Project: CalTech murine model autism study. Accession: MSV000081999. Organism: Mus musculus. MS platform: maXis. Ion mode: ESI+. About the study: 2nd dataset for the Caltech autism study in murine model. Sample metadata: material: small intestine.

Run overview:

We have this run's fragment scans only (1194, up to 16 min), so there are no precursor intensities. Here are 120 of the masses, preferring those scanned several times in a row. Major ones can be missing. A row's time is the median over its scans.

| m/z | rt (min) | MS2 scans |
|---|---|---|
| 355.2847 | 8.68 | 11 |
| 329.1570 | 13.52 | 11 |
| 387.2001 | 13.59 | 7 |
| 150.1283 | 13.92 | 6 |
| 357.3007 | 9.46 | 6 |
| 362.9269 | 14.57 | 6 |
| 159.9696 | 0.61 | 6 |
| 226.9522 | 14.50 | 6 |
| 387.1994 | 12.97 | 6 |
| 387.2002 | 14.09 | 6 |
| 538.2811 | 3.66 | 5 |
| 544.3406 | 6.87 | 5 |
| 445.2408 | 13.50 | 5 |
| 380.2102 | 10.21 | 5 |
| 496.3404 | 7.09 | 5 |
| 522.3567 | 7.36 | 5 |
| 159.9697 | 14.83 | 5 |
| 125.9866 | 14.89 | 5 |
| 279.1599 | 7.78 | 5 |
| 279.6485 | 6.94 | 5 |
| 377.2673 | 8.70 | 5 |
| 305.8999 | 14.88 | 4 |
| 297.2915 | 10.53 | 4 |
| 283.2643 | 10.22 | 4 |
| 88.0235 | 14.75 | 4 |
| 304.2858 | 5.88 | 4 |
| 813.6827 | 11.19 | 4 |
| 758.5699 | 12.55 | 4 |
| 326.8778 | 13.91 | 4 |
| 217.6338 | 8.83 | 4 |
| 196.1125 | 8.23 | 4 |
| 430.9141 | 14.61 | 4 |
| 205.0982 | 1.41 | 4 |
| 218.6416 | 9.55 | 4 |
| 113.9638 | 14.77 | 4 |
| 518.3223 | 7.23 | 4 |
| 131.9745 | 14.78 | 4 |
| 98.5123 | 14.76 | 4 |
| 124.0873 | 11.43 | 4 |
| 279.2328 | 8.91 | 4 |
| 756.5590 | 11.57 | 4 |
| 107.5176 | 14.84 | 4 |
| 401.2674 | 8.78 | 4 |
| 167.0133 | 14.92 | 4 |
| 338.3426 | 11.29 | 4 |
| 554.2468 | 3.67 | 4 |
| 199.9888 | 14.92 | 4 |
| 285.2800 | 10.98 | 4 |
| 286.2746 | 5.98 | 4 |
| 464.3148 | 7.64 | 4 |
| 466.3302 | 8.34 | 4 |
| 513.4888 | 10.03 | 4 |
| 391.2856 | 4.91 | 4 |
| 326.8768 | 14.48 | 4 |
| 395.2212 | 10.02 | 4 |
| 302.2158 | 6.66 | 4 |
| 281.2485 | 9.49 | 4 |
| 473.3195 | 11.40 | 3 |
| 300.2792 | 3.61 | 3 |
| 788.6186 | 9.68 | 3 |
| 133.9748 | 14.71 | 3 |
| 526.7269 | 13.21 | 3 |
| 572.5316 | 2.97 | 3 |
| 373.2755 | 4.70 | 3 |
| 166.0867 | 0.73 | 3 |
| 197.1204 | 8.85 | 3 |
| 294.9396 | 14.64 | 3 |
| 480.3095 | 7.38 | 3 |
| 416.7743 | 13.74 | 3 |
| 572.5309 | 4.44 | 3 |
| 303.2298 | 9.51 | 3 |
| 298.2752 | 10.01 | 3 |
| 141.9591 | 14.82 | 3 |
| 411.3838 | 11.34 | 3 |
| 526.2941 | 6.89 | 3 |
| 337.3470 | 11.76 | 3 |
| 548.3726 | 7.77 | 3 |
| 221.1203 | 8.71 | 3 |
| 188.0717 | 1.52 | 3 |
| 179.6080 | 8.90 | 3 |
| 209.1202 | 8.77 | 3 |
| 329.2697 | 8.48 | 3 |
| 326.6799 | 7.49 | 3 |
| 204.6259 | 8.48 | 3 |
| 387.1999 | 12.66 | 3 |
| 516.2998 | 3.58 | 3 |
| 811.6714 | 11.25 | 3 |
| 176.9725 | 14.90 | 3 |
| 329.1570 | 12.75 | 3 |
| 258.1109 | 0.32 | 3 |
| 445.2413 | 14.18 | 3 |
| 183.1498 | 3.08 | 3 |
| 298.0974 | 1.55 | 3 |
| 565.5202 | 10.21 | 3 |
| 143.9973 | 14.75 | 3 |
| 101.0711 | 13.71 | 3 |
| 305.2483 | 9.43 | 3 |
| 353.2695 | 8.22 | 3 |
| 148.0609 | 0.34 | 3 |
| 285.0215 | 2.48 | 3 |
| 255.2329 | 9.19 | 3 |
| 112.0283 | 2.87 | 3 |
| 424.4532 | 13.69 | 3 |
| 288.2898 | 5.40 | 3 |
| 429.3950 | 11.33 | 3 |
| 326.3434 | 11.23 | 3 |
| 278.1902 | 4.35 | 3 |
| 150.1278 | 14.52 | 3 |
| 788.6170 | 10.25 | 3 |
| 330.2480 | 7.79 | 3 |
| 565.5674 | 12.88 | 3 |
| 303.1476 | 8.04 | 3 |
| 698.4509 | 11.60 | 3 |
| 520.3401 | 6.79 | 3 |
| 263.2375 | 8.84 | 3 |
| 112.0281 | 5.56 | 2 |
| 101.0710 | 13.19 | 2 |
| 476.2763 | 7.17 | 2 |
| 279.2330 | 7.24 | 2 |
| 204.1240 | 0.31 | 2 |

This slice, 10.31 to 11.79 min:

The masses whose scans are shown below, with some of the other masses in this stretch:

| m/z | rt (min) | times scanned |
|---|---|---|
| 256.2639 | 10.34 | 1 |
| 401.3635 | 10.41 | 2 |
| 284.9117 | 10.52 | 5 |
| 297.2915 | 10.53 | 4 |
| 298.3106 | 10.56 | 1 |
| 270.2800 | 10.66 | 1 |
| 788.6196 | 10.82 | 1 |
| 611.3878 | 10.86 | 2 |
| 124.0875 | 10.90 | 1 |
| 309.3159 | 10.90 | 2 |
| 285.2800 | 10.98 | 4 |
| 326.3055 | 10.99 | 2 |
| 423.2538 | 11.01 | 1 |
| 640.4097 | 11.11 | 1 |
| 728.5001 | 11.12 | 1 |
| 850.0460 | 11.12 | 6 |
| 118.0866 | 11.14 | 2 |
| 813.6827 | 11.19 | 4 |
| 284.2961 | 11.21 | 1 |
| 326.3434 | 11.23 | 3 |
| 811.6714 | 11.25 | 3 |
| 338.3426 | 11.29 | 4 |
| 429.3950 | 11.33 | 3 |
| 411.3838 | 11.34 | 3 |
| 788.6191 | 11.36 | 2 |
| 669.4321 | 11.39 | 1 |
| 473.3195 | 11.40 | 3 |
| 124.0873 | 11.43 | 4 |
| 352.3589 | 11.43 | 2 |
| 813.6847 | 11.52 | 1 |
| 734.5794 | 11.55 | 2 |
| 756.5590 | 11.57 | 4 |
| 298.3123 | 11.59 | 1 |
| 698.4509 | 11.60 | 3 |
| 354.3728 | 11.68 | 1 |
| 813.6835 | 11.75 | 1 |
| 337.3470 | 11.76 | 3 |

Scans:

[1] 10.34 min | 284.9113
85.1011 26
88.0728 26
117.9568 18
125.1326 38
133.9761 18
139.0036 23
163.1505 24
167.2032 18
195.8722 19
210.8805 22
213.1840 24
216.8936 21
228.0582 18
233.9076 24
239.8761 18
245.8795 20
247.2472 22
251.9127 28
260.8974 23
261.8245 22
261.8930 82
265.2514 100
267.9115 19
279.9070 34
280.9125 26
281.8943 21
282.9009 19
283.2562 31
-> No formula scored well. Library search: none.

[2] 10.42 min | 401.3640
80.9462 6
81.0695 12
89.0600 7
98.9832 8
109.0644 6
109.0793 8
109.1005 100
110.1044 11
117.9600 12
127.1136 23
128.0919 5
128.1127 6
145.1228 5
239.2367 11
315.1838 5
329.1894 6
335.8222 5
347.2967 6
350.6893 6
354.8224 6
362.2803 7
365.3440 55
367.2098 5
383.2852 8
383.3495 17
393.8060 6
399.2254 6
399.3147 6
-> Precursor loses 2 H2O to 365.3440. Tentative composition C24H49O4+. (p = 0.57)

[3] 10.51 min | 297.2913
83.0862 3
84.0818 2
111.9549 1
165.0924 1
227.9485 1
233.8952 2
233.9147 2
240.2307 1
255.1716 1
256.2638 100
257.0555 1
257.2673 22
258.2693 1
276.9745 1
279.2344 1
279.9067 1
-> Tentative composition C18H37N2O+. A better scan would help confirm this. (p = 0.69)

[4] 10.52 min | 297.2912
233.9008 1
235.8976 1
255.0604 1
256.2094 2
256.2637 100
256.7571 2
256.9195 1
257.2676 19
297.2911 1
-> Tentative composition C18H37N2O+. A better scan would help confirm this. (p = 0.69)

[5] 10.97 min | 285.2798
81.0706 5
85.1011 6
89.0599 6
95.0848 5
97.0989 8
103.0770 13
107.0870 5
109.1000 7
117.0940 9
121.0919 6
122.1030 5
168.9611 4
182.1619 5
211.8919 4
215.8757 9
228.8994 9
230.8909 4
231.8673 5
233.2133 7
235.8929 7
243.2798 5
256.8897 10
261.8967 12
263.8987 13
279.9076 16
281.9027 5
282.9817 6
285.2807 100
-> Tentative composition C18H37O2+.

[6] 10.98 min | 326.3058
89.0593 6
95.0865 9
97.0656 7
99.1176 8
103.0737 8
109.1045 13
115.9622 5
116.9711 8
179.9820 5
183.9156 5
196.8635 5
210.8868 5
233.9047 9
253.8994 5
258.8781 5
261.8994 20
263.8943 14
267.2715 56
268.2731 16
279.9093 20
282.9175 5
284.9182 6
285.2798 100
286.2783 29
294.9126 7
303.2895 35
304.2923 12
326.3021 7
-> Assigned product ions: 285.2798 C18H37O2+, 95.0865 C7H11+. The ion is C20H40NO2+. Some main peaks are unassigned, so the spectrum may be mixed.

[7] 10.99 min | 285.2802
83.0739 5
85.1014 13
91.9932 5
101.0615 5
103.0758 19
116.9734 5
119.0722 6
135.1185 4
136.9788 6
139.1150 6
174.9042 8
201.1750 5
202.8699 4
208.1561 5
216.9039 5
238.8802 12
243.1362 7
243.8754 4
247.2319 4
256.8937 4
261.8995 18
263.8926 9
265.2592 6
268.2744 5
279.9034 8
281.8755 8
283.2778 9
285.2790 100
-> Tentative composition C18H37O2+.

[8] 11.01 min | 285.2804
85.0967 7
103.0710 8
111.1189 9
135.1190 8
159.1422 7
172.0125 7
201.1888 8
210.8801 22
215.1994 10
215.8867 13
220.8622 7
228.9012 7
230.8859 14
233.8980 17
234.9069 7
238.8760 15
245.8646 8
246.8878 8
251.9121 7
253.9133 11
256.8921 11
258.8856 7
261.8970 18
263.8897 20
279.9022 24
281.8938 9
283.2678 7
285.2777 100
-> The ion is C18H37O2+. A better scan would help confirm this. Some main peaks are unassigned, so the spectrum may be mixed.

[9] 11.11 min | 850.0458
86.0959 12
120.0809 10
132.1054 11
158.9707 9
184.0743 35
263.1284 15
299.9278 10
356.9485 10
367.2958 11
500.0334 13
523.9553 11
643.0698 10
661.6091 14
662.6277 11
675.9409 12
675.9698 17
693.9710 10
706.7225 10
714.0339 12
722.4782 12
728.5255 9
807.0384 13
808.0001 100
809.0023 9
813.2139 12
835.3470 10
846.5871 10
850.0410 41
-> Precursor loses C3H6 to 808.0001, HNCO to 807.0384. No formula scored well. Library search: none.

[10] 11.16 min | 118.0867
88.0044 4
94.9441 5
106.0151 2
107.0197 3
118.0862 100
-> Tentative composition C5H12NO2+.

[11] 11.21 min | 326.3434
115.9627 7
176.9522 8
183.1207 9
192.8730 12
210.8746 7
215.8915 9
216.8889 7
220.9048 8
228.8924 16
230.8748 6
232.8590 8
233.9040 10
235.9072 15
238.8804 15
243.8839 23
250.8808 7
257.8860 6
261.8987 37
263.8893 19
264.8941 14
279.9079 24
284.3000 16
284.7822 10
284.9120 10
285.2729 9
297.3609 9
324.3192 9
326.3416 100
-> Tentative composition C21H44NO+. A better scan would help confirm this. Some main peaks are unassigned, so the spectrum may be mixed.

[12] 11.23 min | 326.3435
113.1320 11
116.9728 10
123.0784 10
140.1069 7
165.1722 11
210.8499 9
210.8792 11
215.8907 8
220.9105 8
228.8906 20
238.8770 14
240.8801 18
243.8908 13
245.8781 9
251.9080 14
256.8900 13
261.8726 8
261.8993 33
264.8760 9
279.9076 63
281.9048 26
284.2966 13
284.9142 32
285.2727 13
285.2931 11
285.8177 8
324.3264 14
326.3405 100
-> Precursor loses C3H6 to 284.2966. Tentative composition C21H44NO+. A better scan would help confirm this. Some main peaks are unassigned, so the spectrum may be mixed.

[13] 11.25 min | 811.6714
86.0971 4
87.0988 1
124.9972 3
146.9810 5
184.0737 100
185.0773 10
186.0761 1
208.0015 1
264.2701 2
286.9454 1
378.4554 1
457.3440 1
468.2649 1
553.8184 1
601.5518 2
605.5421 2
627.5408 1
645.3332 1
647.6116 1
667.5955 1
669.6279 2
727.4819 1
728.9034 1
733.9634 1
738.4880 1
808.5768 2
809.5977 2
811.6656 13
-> Tentatively the lipid SM 42:3;O2 (C47H91N2O6P, [M+H]+). (p = 0.56)

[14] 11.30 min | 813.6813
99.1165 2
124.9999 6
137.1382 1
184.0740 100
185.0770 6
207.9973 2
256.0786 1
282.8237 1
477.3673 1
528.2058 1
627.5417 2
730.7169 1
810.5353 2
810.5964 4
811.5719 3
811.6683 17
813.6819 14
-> Fragments are those of a sphingomyelin. Mass fits SM 42:2;O2, C47H93N2O6P, as [M+H]+. Sum composition; the individual chains are not resolved.

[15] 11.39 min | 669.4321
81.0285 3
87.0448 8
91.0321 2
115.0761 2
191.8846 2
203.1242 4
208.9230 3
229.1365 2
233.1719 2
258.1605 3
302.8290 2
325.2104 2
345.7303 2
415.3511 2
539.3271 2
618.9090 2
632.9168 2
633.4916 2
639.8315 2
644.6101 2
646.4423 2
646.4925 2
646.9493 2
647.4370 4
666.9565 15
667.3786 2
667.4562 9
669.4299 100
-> No formula scored well. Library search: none.

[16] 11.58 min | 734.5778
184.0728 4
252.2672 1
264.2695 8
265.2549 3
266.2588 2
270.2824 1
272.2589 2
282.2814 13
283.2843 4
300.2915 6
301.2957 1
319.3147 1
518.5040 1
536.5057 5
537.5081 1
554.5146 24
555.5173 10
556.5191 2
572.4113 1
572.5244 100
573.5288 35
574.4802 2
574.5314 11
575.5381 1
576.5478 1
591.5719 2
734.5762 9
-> C40H80NO10+; most likely C40H79NO10 as [M+H]+. No structure assigned. (p = 0.99)

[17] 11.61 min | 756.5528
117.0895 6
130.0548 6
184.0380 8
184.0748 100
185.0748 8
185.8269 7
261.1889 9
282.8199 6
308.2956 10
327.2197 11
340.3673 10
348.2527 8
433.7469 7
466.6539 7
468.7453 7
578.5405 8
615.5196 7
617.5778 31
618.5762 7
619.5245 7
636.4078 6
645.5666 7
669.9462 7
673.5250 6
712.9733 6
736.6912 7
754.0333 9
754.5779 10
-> Elutes with scan 16, and the two masses fit one molecule, C40H79NO10, as [M+H]+ there and [M+Na]+ here. From this scan alone: Lipid: PC 34:3 (C42H78NO8P, [M+H]+).

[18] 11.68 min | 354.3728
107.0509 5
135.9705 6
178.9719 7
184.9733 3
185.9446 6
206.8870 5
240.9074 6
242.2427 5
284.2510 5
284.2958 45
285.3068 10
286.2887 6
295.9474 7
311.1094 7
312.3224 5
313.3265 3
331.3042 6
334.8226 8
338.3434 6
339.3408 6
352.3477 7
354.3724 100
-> Fragment formulas: 338.3434 C22H44NO+, 284.2958 C18H38NO+. Tentative composition C23H48NO+.

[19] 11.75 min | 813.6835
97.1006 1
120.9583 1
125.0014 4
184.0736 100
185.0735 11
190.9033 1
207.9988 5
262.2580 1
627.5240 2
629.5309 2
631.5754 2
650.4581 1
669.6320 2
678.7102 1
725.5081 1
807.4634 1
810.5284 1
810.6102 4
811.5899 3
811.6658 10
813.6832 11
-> Fragments: 207.9988 C5H7NO6P+, 184.0736 C5H15NO4P+. [M+H]+ of SM 42:2;O2, C47H93N2O6P (rule-based lipid annotation).

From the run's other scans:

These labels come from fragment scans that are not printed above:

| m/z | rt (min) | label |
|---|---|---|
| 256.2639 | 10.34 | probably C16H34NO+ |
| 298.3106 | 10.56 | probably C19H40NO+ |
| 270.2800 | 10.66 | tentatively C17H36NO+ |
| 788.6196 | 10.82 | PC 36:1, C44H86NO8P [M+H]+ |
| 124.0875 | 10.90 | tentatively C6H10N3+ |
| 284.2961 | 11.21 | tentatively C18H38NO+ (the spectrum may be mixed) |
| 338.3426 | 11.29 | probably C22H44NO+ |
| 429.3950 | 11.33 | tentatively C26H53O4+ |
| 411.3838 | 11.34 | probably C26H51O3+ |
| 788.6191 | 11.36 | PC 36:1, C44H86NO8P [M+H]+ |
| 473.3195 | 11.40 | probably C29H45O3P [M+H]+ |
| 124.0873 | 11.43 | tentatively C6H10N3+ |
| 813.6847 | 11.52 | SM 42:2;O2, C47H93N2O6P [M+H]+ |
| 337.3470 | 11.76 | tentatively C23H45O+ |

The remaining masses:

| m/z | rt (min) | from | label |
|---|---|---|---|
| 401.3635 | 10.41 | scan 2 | tentatively C24H49O4+ |
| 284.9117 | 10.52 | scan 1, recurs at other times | unassigned (perhaps background, or a peak's tail) |
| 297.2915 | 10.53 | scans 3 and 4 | tentatively C18H37N2O+ |
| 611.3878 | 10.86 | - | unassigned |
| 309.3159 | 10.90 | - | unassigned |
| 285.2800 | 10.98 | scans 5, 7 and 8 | tentatively C18H37O2+ |
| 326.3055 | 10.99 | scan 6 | probably C20H40NO2+ (the spectrum may be mixed) |
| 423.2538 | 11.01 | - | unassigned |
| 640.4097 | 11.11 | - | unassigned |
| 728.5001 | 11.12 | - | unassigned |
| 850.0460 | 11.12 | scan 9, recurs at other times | unassigned (perhaps background, or a peak's tail) |
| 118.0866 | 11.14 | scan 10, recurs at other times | tentatively C5H12NO2+ (perhaps background, or a peak's tail) |
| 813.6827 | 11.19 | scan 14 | SM 42:2;O2, C47H93N2O6P [M+H]+ |
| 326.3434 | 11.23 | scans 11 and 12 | tentatively C21H44NO+ (the spectrum may be mixed) |
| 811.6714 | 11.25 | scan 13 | tentatively SM 42:3;O2, C47H91N2O6P [M+H]+ |
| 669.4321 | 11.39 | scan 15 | unassigned |
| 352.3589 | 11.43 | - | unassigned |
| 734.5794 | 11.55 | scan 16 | probably C40H79NO10 [M+H]+ |
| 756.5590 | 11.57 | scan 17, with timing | PC 34:3, C42H78NO8P [M+H]+, though it may just be [M+Na]+ of the molecule that gives 734.5794 (C40H79NO10) |
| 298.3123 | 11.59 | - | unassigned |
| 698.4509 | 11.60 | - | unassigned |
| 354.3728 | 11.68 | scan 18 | tentatively C23H48NO+ |
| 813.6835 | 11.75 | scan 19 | SM 42:2;O2, C47H93N2O6P [M+H]+ |